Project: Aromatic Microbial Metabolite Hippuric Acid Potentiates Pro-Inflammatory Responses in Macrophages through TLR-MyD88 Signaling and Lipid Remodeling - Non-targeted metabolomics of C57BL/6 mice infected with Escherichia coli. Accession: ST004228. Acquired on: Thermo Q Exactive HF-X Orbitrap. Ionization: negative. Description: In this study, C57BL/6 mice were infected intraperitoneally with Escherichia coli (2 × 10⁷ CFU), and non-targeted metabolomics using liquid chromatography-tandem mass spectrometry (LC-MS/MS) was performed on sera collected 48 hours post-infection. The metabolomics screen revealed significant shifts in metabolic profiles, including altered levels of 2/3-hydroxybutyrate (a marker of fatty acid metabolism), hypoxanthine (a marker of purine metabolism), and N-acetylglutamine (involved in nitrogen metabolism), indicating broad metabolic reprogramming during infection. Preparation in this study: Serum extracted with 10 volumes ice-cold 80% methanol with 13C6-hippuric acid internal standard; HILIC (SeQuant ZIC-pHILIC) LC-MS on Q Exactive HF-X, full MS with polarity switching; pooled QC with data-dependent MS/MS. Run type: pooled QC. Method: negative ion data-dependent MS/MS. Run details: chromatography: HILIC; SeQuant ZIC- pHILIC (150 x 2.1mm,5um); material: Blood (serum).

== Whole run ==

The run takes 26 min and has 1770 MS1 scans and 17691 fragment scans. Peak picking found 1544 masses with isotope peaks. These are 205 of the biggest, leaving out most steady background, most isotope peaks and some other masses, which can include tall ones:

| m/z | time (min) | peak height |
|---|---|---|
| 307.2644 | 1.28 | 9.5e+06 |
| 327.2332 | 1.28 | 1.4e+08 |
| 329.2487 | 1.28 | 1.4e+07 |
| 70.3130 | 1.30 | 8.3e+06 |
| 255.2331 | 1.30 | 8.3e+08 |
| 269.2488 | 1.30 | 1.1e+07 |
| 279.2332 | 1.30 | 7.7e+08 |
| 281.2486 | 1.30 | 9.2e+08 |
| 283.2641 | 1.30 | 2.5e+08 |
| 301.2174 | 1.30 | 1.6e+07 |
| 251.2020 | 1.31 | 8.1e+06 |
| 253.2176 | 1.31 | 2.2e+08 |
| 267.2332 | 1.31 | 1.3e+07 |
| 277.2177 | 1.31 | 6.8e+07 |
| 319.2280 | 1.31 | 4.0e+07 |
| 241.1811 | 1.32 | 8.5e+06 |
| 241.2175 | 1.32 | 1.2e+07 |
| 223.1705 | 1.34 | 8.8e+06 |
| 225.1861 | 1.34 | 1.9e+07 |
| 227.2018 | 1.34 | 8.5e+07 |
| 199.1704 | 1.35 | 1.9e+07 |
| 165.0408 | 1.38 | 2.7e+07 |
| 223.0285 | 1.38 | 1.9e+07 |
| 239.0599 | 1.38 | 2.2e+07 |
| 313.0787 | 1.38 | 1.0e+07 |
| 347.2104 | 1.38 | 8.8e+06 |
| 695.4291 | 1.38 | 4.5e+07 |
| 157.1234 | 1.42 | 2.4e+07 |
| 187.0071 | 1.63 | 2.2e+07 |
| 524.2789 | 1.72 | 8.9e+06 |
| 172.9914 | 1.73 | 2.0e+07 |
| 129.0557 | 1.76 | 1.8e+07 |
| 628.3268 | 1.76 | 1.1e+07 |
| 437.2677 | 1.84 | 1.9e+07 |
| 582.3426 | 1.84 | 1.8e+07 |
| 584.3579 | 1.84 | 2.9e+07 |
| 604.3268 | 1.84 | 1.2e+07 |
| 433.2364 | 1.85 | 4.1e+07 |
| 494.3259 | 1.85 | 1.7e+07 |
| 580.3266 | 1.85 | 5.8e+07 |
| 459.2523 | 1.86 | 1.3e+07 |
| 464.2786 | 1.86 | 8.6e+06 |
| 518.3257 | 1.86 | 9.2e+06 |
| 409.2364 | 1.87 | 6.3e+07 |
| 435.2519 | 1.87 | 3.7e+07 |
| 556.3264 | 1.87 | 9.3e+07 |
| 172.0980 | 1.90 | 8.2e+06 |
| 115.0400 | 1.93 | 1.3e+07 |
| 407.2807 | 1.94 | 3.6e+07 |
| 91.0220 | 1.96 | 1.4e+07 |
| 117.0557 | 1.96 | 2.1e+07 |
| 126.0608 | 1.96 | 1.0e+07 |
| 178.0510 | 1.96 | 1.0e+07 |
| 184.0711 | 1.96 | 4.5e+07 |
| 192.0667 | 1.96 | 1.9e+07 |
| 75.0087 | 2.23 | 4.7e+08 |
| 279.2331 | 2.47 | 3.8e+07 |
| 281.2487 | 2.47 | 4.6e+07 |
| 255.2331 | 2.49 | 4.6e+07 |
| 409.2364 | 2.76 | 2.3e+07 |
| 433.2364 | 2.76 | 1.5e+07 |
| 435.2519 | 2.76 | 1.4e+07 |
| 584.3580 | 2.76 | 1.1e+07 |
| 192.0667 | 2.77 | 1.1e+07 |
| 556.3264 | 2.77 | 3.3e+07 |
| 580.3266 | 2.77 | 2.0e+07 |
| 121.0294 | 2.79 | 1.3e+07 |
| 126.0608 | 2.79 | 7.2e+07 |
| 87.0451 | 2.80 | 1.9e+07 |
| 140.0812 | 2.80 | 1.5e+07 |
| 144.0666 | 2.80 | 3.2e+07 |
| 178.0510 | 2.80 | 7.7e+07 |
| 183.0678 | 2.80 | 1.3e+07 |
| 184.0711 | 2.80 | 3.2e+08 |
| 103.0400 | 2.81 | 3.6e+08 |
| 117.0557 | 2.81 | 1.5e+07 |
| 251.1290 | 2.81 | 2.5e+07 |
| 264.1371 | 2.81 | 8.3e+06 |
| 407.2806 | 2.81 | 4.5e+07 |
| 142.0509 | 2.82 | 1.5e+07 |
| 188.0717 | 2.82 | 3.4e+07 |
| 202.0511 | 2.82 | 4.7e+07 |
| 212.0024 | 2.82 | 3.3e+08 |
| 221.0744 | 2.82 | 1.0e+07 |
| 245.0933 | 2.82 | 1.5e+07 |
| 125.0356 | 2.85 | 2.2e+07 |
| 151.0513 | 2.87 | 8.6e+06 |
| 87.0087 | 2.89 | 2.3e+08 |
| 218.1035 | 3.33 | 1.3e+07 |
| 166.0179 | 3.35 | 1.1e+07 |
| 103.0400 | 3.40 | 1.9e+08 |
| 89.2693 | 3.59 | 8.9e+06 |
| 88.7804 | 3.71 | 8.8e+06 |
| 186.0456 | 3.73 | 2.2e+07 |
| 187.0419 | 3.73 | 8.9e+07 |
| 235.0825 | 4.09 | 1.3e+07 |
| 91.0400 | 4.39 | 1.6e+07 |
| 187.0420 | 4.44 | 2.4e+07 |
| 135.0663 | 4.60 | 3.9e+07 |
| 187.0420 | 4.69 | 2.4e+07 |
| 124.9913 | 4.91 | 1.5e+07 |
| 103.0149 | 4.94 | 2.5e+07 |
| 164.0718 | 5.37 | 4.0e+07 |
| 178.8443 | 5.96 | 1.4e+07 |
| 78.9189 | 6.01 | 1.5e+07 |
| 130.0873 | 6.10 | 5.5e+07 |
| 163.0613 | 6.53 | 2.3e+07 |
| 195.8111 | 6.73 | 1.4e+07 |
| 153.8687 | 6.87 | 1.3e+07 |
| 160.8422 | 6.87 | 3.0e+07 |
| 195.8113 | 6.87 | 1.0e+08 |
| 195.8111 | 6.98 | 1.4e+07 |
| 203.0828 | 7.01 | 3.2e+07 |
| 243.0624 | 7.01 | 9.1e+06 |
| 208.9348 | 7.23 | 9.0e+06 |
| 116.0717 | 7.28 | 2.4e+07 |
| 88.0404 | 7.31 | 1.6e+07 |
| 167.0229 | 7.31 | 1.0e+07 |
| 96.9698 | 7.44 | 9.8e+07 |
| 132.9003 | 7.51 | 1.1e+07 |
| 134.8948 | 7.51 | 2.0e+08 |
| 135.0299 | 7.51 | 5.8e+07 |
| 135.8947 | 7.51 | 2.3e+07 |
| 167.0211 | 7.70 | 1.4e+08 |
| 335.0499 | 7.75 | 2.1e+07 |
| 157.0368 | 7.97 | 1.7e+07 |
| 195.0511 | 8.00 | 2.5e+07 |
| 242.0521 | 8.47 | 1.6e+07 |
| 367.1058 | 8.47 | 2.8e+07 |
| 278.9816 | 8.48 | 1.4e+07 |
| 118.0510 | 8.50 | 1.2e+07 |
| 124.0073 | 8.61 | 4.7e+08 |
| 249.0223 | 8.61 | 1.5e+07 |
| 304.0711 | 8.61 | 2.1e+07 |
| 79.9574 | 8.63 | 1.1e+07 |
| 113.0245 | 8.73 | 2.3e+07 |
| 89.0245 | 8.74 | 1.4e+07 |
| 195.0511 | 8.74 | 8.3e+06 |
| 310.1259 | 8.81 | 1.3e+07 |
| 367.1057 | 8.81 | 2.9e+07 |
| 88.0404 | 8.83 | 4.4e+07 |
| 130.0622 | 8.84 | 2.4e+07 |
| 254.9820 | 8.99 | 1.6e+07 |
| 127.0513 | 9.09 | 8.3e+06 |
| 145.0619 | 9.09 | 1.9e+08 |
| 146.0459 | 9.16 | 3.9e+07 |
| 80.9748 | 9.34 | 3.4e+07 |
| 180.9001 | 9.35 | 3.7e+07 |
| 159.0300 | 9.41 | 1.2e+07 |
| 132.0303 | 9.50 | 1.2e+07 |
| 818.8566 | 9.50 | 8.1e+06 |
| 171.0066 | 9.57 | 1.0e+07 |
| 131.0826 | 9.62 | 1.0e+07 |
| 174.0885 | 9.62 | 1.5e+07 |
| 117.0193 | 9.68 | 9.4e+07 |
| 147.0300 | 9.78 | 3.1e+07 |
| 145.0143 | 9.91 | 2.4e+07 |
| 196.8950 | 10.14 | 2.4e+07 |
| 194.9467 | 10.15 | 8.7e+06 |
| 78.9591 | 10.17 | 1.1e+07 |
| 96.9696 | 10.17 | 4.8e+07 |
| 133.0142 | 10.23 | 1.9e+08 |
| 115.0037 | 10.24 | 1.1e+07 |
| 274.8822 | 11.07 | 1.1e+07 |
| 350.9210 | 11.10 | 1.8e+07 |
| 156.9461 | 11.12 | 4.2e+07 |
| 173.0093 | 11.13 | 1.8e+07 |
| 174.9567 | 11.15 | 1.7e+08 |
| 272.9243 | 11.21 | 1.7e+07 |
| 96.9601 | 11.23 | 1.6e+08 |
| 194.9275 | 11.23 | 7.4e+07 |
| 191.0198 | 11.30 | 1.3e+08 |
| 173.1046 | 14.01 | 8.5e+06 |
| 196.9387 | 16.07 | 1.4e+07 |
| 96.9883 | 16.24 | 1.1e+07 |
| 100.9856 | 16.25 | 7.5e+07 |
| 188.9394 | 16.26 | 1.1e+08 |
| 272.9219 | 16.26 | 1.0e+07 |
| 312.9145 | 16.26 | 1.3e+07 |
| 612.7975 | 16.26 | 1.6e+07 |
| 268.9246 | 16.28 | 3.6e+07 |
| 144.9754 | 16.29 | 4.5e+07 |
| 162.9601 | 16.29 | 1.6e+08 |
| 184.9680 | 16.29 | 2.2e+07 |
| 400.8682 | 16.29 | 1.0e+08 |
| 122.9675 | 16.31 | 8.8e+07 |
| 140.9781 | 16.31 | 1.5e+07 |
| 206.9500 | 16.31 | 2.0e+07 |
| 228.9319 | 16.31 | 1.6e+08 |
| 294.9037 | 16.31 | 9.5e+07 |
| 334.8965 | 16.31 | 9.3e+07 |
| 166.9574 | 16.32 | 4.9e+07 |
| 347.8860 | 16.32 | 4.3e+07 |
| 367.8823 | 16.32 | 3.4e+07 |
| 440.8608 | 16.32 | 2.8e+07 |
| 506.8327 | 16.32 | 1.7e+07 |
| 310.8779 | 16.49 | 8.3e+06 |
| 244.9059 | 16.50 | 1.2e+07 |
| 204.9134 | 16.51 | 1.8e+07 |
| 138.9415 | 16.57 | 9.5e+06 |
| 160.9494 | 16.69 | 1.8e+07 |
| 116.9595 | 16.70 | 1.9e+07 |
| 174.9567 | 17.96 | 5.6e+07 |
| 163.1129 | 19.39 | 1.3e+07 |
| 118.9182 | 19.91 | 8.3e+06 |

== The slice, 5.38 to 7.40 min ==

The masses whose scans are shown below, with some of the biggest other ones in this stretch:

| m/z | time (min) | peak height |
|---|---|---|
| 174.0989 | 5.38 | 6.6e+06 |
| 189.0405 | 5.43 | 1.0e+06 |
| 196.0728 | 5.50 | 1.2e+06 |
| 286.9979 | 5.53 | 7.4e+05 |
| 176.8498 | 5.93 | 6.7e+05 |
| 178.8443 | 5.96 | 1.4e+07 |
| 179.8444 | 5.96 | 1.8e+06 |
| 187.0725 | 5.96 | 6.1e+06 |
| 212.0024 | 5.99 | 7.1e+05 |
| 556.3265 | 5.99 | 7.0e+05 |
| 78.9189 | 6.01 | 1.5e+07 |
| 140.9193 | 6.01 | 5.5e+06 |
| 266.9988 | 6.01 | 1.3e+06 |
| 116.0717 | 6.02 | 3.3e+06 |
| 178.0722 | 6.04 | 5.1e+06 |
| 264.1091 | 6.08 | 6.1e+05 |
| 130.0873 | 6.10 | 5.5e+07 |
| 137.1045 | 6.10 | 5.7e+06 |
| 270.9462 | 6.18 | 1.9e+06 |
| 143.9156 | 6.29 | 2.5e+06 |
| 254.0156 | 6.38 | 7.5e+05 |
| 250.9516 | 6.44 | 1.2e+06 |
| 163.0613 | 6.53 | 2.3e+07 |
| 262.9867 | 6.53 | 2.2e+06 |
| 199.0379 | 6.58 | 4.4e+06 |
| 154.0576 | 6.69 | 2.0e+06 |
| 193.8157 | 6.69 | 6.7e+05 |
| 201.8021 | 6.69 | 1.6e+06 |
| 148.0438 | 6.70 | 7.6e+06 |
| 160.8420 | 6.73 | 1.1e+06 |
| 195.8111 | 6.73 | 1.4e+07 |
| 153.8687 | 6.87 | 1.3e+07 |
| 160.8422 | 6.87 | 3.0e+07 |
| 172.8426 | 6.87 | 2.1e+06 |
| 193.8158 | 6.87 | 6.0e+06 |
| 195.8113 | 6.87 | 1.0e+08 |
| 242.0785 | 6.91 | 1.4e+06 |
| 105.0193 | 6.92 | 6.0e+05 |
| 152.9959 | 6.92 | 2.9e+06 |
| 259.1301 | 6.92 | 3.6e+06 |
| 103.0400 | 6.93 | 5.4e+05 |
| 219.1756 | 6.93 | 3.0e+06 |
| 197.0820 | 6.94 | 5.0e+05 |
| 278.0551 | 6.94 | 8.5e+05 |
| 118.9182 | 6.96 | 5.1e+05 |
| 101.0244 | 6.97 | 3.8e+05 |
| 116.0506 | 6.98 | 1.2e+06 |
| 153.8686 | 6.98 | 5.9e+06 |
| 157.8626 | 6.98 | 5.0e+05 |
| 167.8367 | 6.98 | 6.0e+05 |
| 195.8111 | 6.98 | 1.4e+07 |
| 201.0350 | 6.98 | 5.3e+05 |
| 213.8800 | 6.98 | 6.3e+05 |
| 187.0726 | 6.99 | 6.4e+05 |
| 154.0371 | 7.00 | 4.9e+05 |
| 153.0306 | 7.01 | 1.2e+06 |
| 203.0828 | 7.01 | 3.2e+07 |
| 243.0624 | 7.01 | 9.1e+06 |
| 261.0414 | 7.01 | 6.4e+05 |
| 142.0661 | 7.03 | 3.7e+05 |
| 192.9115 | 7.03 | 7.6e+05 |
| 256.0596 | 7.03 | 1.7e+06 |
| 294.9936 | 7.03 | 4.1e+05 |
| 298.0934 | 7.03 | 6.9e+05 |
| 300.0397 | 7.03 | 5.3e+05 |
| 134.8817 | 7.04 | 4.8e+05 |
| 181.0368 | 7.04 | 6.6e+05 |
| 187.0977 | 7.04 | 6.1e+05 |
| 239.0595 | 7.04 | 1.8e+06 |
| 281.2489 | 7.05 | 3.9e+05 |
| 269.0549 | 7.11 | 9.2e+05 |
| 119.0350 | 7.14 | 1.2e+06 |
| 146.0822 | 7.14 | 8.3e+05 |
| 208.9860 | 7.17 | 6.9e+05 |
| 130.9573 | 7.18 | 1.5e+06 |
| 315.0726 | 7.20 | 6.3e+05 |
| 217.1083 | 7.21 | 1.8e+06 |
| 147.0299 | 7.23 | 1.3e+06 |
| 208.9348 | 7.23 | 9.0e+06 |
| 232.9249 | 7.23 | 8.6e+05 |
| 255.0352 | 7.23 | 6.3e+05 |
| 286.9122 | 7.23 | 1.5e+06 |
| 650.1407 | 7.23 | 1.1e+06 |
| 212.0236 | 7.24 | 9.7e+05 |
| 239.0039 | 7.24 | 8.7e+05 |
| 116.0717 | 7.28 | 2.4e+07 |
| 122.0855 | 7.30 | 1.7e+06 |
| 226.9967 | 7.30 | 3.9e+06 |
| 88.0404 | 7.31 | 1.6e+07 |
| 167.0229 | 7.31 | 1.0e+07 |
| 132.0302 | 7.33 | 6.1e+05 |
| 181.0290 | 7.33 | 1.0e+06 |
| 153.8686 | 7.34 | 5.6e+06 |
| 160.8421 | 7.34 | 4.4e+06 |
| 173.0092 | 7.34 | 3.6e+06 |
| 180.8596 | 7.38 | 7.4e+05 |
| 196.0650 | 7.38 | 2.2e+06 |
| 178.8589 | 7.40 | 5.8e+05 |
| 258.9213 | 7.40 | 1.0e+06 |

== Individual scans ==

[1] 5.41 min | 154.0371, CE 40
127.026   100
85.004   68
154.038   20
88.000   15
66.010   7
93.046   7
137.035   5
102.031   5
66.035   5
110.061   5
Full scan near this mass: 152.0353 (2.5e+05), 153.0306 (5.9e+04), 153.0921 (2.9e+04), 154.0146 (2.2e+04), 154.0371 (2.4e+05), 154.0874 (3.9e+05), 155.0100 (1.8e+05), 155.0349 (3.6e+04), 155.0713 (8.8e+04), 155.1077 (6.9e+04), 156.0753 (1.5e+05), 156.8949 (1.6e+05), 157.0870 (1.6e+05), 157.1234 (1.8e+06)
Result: Losses from the precursor: HCN to 127.026. The spectrum may be mixed.

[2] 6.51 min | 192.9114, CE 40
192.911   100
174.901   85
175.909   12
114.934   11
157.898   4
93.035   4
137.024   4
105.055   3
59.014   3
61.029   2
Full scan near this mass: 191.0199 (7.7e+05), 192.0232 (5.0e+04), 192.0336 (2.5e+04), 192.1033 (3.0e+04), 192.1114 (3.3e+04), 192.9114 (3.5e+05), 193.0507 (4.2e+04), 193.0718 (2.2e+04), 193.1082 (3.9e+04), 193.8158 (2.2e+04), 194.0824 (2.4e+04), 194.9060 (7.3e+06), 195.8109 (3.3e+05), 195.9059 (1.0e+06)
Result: Reads as inorganic or metal-containing ion.

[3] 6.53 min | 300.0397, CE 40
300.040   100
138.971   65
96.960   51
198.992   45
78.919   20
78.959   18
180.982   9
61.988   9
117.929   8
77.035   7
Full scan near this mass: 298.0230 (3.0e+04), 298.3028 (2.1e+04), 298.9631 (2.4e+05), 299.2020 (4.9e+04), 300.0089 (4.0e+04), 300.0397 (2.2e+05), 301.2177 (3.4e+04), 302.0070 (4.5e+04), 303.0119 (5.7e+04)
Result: Ion formula C8H14NO9S-; adduct and structure open. Likely class: Organooxygen compounds.
Peaks:
300.040: precursor
198.992: C4H7O7S-
180.982: C4H5O6S-
138.971: C2H3O5S-
96.960: HO4S-

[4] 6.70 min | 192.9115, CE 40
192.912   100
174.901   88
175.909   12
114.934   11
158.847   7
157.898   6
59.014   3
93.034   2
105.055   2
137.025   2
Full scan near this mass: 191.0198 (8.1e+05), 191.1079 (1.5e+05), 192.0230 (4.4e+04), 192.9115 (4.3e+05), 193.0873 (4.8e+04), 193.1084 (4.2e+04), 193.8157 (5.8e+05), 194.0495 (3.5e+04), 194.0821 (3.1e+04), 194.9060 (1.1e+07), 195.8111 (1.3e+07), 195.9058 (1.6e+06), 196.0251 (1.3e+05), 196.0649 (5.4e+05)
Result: Reads as inorganic or metal-containing ion.

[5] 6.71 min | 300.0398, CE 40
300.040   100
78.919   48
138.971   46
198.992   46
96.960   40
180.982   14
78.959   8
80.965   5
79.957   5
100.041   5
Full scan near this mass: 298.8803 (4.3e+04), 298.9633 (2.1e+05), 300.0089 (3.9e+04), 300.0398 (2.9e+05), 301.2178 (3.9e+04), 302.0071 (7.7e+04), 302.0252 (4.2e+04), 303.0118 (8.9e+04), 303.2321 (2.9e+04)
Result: Ion formula C8H14NO9S-; adduct and structure open. Likely class: Organooxygen compounds.
Peaks:
300.040: precursor
198.992: C4H7O7S-
180.982: C4H5O6S-
138.971: C2H3O5S-
100.041: C4H6NO2-
96.960: HO4S-
80.965: HO3S-

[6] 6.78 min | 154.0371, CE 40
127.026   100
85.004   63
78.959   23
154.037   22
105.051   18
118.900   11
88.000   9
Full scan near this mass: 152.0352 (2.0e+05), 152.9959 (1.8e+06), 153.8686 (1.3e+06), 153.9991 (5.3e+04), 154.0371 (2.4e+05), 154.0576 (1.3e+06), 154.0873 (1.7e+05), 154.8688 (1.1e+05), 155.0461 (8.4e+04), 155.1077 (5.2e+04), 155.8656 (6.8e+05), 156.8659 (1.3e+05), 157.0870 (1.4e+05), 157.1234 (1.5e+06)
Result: Likely formula C4H5N5O2 ([M-H]-, ion C4H4N5O2-). The spectrum may be mixed.
Chance of each structure for C4H5N5O2 [M-H]-:
0.12 2,4-diamino-5-nitroso-1H-pyrimidin-6-one, Nc1nc(N)c(N=O)c(=O)[nH]1
0.88 not listed
Peaks:
154.037: precursor
85.004: C2HN2O2- (loss of C2H3N3)

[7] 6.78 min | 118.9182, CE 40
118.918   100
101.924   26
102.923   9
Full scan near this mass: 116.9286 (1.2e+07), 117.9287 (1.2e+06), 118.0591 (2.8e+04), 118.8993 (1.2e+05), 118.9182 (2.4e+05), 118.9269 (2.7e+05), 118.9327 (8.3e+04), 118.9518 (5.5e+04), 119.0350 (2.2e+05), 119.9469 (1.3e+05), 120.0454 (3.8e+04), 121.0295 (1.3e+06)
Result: Reads as inorganic or metal-containing ion. A better scan would help confirm this. The spectrum may be mixed.

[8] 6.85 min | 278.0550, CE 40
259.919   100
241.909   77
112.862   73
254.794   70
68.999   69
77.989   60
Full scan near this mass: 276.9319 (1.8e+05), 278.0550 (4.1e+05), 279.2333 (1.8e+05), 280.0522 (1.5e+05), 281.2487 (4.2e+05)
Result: Reads as inorganic or metal-containing ion.

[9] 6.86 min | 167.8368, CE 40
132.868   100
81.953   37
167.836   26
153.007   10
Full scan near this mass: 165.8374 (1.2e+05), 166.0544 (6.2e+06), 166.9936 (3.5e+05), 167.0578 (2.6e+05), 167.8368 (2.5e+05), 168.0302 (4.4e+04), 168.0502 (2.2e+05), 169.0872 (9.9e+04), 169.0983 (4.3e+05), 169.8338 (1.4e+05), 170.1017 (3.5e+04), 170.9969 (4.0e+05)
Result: Reads as inorganic or metal-containing ion. The spectrum may be mixed.

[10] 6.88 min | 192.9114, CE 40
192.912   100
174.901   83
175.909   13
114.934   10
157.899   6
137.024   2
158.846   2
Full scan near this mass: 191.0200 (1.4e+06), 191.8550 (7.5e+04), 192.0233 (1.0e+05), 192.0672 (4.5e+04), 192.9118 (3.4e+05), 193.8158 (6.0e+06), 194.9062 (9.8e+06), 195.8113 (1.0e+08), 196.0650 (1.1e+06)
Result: Reads as inorganic or metal-containing ion.

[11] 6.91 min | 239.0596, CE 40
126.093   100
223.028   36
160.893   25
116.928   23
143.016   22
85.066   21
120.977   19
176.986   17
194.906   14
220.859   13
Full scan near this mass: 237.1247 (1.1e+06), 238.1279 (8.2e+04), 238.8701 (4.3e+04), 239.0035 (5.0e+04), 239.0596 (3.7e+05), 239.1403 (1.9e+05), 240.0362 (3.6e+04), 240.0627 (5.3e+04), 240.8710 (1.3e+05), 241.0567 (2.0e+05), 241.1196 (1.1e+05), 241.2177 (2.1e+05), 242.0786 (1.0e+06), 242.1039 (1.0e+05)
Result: Ion formula probably C11H12ClN2O2-. This ion alone may not settle the call.

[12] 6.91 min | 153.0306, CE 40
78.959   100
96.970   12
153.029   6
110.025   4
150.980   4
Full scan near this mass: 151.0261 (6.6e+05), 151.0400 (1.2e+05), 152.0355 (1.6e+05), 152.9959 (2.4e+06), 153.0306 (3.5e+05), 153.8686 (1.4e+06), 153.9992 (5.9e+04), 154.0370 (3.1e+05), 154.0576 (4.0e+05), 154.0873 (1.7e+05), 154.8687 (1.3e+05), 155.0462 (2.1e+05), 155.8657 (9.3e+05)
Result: Ion formula C6H5N2O3-; adduct and structure open. May be an in-source fragment. The spectrum may be mixed.

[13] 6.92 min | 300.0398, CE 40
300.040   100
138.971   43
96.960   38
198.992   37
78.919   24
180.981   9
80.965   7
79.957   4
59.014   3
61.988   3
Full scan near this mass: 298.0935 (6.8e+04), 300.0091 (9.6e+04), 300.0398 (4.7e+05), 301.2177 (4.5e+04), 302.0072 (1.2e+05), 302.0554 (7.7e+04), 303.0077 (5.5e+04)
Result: Tentatively N-Acetylglucosamine 6-sulfate, CC(=O)NC1C(O)OC(COS(=O)(=O)O)C(O)C1O (C8H15NO9S, [M-H]-).
Chance of each structure for C8H15NO9S [M-H]-:
0.70 N-Acetylglucosamine 6-sulfate, CC(=O)NC1C(O)OC(COS(=O)(=O)O)C(O)C1O
0.03 N-Acetylgalactosamine 6-sulfate, CC(=O)NC(C=O)C(O)C(O)C(O)COS(=O)(=O)O
0.27 not listed
Peaks:
300.040: precursor
198.992: C4H7O7S-
180.981: C4H5O6S-
138.971: C2H3O5S-
96.960: HO4S-
80.965: HO3S-
59.014: C2H3O2-

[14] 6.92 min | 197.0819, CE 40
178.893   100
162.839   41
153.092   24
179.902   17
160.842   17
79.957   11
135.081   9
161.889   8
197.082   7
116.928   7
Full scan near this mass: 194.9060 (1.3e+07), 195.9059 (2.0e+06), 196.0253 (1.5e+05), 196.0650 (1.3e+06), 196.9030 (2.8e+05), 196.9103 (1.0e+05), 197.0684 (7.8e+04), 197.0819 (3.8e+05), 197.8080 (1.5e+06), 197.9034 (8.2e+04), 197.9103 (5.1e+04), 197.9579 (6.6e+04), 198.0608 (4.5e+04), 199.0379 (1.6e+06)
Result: Likely formula C10H14O4 ([M-H]-, ion C10H13O4-). The spectrum may be mixed.

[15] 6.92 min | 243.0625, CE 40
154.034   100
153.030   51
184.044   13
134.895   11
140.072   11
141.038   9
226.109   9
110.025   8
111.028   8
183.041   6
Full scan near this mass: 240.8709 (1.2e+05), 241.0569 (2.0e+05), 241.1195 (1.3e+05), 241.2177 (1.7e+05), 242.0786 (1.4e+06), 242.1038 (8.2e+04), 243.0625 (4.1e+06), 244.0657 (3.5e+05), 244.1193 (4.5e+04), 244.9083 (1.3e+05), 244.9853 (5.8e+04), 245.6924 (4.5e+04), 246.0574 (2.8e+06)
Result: Ion formula C9H11N2O6-; adduct and structure open.

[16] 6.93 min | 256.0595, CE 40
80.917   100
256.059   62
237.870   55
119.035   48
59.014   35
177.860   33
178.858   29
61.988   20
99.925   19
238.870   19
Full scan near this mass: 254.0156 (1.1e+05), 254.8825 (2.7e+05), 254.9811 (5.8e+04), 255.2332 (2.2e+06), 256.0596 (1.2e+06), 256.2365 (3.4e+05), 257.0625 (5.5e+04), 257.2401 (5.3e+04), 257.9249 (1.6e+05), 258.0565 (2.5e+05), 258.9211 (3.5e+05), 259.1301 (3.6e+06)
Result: No confident match or formula.

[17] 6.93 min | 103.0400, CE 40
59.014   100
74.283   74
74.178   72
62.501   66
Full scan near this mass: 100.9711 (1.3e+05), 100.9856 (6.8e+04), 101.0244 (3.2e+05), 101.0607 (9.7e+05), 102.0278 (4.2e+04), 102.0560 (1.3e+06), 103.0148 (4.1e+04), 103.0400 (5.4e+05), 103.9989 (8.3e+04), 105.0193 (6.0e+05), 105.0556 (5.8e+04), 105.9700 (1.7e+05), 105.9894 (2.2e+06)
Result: Ion formula probably C4H7O3-. This ion alone may not settle the call. Much of the strong signal is not assigned to this ion.

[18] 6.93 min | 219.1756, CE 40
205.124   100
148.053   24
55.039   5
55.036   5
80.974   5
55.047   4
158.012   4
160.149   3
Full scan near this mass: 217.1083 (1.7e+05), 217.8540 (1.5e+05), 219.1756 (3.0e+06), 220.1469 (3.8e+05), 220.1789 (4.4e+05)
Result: Ion formula probably C15H23O-. Much of the strong signal is not assigned to this ion.

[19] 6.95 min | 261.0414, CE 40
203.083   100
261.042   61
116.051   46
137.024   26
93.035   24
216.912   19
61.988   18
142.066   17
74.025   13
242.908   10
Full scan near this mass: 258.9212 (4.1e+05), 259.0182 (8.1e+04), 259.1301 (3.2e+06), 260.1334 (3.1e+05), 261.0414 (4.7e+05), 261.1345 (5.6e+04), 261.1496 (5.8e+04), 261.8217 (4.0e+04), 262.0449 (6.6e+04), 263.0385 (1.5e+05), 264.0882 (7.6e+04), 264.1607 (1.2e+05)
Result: Unknown.

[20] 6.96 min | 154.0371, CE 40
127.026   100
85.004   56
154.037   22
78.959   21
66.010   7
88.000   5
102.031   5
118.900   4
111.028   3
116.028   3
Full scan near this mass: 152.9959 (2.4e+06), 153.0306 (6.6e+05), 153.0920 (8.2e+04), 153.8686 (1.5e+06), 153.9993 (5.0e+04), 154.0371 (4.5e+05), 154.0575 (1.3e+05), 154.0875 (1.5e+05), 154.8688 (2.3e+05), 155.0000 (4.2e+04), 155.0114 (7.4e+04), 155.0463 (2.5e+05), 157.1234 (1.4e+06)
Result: Likely formula C4H5N5O2 ([M-H]-, ion C4H4N5O2-). A better scan would help confirm this. The spectrum may be mixed.
Chance of each structure for C4H5N5O2 [M-H]-:
0.10 2,4-diamino-5-nitroso-1H-pyrimidin-6-one, Nc1nc(N)c(N=O)c(=O)[nH]1
0.90 not listed
Peaks:
154.037: precursor
85.004: C2HN2O2- (loss of C2H3N3)

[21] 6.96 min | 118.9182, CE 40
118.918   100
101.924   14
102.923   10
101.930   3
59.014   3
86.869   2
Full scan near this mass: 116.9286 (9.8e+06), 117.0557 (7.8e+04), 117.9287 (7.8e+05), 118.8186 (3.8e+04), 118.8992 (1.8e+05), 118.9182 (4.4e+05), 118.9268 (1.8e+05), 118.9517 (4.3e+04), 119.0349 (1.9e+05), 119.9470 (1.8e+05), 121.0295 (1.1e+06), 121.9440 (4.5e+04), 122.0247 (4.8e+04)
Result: Reads as inorganic or metal-containing ion. The spectrum may be mixed.

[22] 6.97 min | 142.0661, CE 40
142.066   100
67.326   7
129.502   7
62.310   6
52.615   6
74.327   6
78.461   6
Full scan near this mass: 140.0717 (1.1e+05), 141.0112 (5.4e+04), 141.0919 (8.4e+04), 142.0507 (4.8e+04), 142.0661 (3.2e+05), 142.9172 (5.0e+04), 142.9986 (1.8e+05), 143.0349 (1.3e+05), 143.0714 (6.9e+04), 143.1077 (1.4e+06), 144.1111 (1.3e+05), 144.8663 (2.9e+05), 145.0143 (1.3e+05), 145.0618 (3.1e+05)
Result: Ion formula probably C10H8N-. May be an in-source fragment.

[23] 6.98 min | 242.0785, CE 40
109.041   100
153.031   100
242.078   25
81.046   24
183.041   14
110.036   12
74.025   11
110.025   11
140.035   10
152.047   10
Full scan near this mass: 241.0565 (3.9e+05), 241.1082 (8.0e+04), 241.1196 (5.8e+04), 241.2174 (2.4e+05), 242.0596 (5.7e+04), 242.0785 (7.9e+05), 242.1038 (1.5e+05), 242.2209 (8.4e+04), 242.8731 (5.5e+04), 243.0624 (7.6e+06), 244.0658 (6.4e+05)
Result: Tentatively NCC1OC(c2c[nH]c(=O)[nH]c2=O)C(O)C1O (C9H13N3O5, [M-H]-).
Chance of each structure for C9H13N3O5 [M-H]-:
0.54 NCC1OC(c2c[nH]c(=O)[nH]c2=O)C(O)C1O
0.08 O=c1[nH]cc(C2NC(CO)C(O)C2O)c(=O)[nH]1
0.03 CC(=O)NCC(O)C(O)c1cc(=O)[nH][nH]c1=O
0.35 not listed
Peaks:
242.078: precursor
183.041: C7H7N2O4- (loss of C2H5NO)
153.031: C6H5N2O3- (loss of C3H7NO2)
152.047: C6H6N3O2- (loss of C3H6O3)
140.035: C6H6NO3-
110.036: C4H4N3O-
110.025: C5H4NO2-
109.041: C5H5N2O-
81.046: C4H5N2-
74.025: C2H4NO2-

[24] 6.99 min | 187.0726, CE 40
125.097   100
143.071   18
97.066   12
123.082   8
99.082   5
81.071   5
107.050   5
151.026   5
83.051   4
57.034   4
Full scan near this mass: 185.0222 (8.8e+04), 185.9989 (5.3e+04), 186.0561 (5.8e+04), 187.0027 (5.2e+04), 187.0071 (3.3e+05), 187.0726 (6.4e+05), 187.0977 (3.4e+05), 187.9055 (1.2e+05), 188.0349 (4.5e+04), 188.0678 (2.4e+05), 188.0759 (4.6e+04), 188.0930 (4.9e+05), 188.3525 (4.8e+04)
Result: No confident match or formula. The spectrum may be mixed.

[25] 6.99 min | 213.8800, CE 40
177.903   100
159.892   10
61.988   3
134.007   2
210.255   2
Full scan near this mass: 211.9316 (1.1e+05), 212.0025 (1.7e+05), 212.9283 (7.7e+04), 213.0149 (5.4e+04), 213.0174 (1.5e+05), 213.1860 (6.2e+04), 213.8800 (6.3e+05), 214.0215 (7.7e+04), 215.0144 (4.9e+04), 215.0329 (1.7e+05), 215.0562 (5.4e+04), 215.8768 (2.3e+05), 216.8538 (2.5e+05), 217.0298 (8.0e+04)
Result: Reads as inorganic or metal-containing ion.

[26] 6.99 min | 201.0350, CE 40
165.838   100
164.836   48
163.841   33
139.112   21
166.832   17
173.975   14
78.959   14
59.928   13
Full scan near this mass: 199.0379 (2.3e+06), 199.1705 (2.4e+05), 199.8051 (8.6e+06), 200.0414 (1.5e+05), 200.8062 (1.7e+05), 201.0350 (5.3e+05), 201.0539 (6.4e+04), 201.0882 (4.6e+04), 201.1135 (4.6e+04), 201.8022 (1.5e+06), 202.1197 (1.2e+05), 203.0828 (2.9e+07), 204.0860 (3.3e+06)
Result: Ion formula probably C5H12O6P-. The selected precursor is its M+2 isotope peak.

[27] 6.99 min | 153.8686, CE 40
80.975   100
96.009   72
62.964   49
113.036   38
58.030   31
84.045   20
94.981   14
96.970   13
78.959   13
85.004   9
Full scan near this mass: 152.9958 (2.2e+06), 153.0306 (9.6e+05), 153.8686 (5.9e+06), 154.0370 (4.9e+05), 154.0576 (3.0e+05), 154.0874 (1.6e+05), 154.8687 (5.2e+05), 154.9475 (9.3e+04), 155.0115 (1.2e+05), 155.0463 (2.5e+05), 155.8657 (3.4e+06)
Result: No confident match or formula.

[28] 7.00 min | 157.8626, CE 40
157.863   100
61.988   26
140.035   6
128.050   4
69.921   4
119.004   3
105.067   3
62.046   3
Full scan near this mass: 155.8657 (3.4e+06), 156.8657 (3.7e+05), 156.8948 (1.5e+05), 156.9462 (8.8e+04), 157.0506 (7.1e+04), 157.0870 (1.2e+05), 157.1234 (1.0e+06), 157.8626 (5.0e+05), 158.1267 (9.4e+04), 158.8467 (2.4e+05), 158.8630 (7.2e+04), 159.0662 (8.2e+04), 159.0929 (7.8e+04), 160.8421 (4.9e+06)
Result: No confident match or formula.

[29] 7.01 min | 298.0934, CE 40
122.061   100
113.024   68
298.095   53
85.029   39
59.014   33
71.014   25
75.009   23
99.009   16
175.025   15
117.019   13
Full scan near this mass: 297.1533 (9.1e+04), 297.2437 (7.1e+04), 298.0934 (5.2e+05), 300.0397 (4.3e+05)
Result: Likely formula C13H17NO7 ([M-H]-, ion C13H16NO7-). Likely class: Organooxygen compounds.
Peaks:
298.095: precursor
175.025: C6H7O6-
122.061: C7H8NO-
117.019: C4H5O4-
113.024: C5H5O3-
99.009: C4H3O3-
85.029: C4H5O2-
75.009: C2H3O3-
71.014: C3H3O2-
59.014: C2H3O2-

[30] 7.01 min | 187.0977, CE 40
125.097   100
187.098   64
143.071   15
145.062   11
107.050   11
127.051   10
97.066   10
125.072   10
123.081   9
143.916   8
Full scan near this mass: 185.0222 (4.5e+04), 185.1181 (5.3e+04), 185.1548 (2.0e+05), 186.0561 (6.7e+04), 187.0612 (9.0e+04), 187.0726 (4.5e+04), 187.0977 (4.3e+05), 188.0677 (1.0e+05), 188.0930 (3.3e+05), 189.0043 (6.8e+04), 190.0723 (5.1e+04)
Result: Ion formula probably C9H15O4-. The call may need more than this one scan.
Peaks:
187.098: precursor
143.071: C7H11O3- (loss of C2H4O)
125.097: C8H13O- (loss of CH2O3)
123.081: C8H11O- (loss of CH2O2 + H2O)
107.050: C7H7O-
97.066: C6H9O- (loss of C3H6O3)

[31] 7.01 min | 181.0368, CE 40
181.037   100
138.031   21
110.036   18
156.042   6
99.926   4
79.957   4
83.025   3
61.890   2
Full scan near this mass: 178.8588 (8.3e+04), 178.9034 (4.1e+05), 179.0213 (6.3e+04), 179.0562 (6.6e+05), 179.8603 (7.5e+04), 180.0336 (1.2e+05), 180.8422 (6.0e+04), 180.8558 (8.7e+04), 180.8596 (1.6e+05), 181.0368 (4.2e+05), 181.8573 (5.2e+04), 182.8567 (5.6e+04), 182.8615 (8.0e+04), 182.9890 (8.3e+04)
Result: Ion formula C6H5N4O3-; adduct and structure open.
Peaks:
181.037: precursor
138.031: C5H4N3O2- (loss of HNCO)
110.036: C4H4N3O- (loss of C2HNO2)
83.025: C3H3N2O- (loss of C3H2N2O2)

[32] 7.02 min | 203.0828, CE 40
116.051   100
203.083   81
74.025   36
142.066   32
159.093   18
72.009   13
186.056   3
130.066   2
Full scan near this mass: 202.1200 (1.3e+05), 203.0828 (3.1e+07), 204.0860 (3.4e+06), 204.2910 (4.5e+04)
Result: Level 2: Tryptophan | C11H12N2O2 | [M-H]- | NC(Cc1c[nH]c2ccccc12)C(=O)O. (Organoheterocyclic compounds > Indoles and derivatives).
Peaks:
203.083: precursor
186.056: C11H8NO2- (loss of NH3)
159.093: C10H11N2- (loss of CO2)
142.066: C10H8N- (loss of CH3NO2)
130.066: C9H8N- (piece *Cc1c[nH]c2ccccc12)
116.051: C8H6N- (piece *c1c[nH]c2ccccc12)
74.025: C2H4NO2- glycinate
72.009: C2H2NO2-

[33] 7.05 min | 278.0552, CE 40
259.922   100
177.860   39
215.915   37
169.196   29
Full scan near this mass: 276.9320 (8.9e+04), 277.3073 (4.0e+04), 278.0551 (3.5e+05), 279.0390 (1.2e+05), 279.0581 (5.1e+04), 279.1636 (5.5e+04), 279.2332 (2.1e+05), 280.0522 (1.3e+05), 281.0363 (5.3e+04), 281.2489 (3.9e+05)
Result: Appears at about the same time as scan 23, and together they fit one molecule, C9H13N3O5, as [M-H]- there and [M+Cl]- here. From this scan alone: Reads as inorganic or metal-containing ion.

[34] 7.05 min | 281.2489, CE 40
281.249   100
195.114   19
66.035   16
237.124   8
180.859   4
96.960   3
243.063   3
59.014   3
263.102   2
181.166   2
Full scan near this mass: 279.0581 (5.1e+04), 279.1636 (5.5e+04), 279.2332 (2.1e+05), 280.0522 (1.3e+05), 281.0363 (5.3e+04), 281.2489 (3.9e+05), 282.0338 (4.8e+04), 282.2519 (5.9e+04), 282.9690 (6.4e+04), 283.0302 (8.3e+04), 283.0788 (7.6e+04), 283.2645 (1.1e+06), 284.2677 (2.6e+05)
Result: Ion formula probably C18H33O2-. A better scan would help confirm this.

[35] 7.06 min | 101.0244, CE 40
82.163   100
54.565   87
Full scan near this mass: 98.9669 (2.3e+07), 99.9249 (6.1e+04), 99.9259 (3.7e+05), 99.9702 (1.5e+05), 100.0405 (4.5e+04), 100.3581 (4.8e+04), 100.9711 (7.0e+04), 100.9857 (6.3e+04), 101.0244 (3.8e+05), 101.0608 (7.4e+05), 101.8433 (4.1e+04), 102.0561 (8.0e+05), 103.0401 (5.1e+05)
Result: Ion formula C4H5O3-; adduct and structure open. May be an in-source fragment. The spectrum may be mixed.

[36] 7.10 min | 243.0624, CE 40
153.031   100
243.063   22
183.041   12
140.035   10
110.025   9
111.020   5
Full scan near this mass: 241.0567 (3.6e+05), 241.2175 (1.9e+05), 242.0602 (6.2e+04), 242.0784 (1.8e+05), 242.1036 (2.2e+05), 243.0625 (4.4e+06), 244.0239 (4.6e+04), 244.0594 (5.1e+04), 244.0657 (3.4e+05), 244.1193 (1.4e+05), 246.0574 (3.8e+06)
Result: Neutral formula C9H12N2O6 ([M-H]-); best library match Pseudouridine, SMILES C1(c2cnc(O)nc2O)OC(CO)C(O)C1O.
Peaks:
243.063: precursor
183.041: C7H7N2O4- (loss of C2H4O2)
153.031: C6H5N2O3- (loss of C3H6O3)
140.035: C6H6NO3-
111.020: C4H3N2O2- (piece *c1cnc(O)nc1O)
110.025: C5H4NO2-

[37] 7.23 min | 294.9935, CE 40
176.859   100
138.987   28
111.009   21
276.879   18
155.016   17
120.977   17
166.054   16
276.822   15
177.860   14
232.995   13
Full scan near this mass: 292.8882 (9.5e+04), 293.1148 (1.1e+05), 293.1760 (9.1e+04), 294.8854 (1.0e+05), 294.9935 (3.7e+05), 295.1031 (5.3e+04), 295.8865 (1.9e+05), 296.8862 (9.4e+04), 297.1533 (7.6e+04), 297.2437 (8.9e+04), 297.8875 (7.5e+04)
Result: Reads as inorganic or metal-containing ion.

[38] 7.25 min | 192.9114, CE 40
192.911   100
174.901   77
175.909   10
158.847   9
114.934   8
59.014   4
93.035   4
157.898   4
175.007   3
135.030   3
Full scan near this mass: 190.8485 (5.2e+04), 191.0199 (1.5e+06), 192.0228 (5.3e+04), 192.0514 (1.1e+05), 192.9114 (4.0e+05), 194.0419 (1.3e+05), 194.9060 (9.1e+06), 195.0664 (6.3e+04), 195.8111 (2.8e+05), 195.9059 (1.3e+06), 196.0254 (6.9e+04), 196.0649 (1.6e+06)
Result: Reads as inorganic or metal-containing ion.

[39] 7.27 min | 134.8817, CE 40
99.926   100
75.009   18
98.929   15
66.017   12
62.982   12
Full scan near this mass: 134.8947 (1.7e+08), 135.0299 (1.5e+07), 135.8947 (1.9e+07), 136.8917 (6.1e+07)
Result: Reads as inorganic or metal-containing ion. The spectrum may be mixed.

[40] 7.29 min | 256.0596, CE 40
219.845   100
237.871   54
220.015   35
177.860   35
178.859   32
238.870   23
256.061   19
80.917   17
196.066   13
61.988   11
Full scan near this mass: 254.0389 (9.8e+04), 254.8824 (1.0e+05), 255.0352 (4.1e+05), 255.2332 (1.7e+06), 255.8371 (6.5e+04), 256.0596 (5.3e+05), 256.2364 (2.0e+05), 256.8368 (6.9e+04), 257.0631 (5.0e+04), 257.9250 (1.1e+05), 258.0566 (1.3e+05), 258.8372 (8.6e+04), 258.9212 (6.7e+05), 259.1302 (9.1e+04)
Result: Not annotated.

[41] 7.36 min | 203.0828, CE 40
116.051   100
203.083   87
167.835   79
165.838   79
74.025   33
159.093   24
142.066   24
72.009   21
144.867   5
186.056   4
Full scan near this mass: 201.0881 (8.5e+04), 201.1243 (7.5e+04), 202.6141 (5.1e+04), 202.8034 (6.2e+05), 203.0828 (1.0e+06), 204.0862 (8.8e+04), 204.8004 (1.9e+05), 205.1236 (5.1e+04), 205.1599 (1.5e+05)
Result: [M-H]- of C11H12N2O2, probably Tryptophan, NC(Cc1c[nH]c2ccccc12)C(=O)O. Likely class: Indoles and derivatives.
Chance of each structure for C11H12N2O2 [M-H]-:
0.79 Tryptophan, NC(Cc1c[nH]c2ccccc12)C(=O)O
0.21 not listed
Peaks:
203.083: precursor
186.056: C11H8NO2- (loss of NH3)
159.093: C10H11N2- (loss of CO2)
142.066: C10H8N- (loss of CH3NO2)
116.051: C8H6N- (piece *c1c[nH]c2ccccc12)
74.025: C2H4NO2- glycinate
72.009: C2H2NO2-

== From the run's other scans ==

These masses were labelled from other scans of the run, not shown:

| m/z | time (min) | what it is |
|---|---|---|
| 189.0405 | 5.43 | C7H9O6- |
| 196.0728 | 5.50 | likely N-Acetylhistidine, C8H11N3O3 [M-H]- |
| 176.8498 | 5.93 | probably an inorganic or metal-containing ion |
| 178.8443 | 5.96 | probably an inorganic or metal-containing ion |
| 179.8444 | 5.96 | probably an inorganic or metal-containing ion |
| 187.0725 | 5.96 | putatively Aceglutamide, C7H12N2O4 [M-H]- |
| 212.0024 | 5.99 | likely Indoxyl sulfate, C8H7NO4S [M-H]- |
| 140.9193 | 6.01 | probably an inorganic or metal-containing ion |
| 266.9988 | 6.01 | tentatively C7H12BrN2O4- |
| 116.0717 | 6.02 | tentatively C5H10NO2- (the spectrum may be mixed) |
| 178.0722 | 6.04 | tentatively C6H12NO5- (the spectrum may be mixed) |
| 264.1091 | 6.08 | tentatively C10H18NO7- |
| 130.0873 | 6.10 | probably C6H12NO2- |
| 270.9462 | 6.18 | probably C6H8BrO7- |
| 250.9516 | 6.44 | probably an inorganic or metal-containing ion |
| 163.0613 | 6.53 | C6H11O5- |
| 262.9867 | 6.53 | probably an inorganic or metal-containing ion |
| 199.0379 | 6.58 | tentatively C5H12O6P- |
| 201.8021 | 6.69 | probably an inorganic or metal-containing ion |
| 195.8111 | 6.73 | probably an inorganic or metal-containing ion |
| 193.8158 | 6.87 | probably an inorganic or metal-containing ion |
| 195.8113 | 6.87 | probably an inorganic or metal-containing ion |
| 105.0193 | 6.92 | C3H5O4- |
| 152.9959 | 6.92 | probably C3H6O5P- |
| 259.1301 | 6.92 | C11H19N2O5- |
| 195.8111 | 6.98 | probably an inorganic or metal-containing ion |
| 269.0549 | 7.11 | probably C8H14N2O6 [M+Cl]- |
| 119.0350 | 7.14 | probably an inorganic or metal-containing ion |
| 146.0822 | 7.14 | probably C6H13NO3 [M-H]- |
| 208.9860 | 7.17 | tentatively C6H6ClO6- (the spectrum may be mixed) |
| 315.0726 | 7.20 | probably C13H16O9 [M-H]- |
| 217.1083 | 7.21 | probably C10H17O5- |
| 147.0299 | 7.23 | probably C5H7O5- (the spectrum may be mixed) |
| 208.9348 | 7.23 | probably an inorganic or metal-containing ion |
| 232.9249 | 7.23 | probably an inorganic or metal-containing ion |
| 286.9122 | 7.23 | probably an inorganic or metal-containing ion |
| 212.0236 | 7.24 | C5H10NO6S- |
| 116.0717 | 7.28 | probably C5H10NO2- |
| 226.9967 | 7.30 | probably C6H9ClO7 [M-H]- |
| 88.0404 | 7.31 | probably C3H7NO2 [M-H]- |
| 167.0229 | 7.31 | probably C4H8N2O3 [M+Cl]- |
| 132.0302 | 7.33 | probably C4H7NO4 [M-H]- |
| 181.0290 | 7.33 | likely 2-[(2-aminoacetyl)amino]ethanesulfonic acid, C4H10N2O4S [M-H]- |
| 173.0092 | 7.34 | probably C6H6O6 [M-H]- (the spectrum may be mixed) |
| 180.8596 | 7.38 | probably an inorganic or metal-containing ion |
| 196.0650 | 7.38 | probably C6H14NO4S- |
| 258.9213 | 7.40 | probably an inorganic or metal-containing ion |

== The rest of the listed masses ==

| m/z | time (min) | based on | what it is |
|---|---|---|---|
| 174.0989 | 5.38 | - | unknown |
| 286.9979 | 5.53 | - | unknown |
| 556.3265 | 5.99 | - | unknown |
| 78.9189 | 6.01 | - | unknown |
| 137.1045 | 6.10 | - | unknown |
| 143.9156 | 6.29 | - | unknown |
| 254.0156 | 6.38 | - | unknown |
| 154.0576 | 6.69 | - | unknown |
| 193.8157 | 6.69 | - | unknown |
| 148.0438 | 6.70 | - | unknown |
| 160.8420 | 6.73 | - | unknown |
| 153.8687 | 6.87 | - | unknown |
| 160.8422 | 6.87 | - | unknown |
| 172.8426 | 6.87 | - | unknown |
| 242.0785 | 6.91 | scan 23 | tentatively NCC1OC(c2c[nH]c(=O)[nH]c2=O)C(O)C1O, C9H13N3O5 [M-H]- |
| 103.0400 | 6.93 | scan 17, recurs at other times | tentatively C4H7O3- (the spectrum may be mixed) (perhaps background, or a peak's tail) |
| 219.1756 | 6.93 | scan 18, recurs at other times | tentatively C15H23O- (the spectrum may be mixed) (perhaps background, or a peak's tail) |
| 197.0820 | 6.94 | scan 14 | probably C10H14O4 [M-H]- (the spectrum may be mixed) |
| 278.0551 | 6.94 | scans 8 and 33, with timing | probably [M+Cl]- of the molecule that gives 242.0785 (tentatively NCC1OC(c2c[nH]c(=O)[nH]c2=O)C(O)C1O) |
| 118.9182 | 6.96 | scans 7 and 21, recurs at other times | probably an inorganic or metal-containing ion (perhaps background, or a peak's tail) |
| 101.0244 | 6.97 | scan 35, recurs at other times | probably C4H5O3- (the spectrum may be mixed) (perhaps background, or a peak's tail) |
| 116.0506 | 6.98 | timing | probably an in-source fragment of the molecule that gives 203.0828 (putatively Tryptophan) |
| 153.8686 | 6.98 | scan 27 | unknown |
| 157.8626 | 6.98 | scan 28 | unknown |
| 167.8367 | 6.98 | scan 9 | probably an inorganic or metal-containing ion |
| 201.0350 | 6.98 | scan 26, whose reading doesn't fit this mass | unknown |
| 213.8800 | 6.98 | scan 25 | probably an inorganic or metal-containing ion |
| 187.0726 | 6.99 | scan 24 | unknown |
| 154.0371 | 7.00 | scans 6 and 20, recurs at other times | probably C4H5N5O2 [M-H]- (the spectrum may be mixed) (perhaps background, or a peak's tail) |
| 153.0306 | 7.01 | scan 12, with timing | C6H5N2O3-, probably an in-source fragment of the molecule that gives 243.0624 (putatively Pseudouridine) |
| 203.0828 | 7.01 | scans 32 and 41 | putatively Tryptophan, C11H12N2O2 [M-H]- |
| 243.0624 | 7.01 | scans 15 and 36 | putatively Pseudouridine, C9H12N2O6 [M-H]- |
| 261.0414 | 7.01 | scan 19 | unknown |
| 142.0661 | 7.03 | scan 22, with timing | C10H8N-, probably an in-source fragment of the molecule that gives 203.0828 (putatively Tryptophan) |
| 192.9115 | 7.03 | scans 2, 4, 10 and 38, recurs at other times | probably an inorganic or metal-containing ion (perhaps background, or a peak's tail) |
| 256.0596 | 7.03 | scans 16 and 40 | unknown |
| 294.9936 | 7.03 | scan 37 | probably an inorganic or metal-containing ion |
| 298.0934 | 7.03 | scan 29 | probably C13H17NO7 [M-H]- |
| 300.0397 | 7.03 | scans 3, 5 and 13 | tentatively N-Acetylglucosamine 6-sulfate, C8H15NO9S [M-H]- |
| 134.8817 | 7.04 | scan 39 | probably an inorganic or metal-containing ion |
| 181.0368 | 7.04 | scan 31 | C6H5N4O3- |
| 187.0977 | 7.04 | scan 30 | tentatively C9H15O4- |
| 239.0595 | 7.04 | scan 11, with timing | probably [M+Cl]- of the molecule that gives 203.0828 (putatively Tryptophan) |
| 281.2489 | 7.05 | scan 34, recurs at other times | tentatively C18H33O2- (perhaps background, or a peak's tail) |
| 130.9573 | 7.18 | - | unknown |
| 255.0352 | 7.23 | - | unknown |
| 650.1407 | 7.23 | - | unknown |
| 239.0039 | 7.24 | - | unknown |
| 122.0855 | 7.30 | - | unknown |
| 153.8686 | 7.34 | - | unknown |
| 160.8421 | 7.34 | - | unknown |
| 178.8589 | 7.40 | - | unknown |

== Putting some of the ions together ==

- At 6.91 min, 2 masses probably come from one molecule, tentatively NCC1OC(c2c[nH]c(=O)[nH]c2=O)C(O)C1O (C9H13N3O5): 242.0785 [M-H]- and 278.0551 [M+Cl]-.
- At 7.01 min, 4 masses probably come from one molecule, putatively Tryptophan (C11H12N2O2): 203.0828 [M-H]-, 239.0595 [M+Cl]-, 116.0506 fragment and 142.0661 fragment.
- At 7.01 min, 2 masses probably come from one molecule, putatively Pseudouridine (C9H12N2O6): 243.0624 [M-H]- and 153.0306 fragment.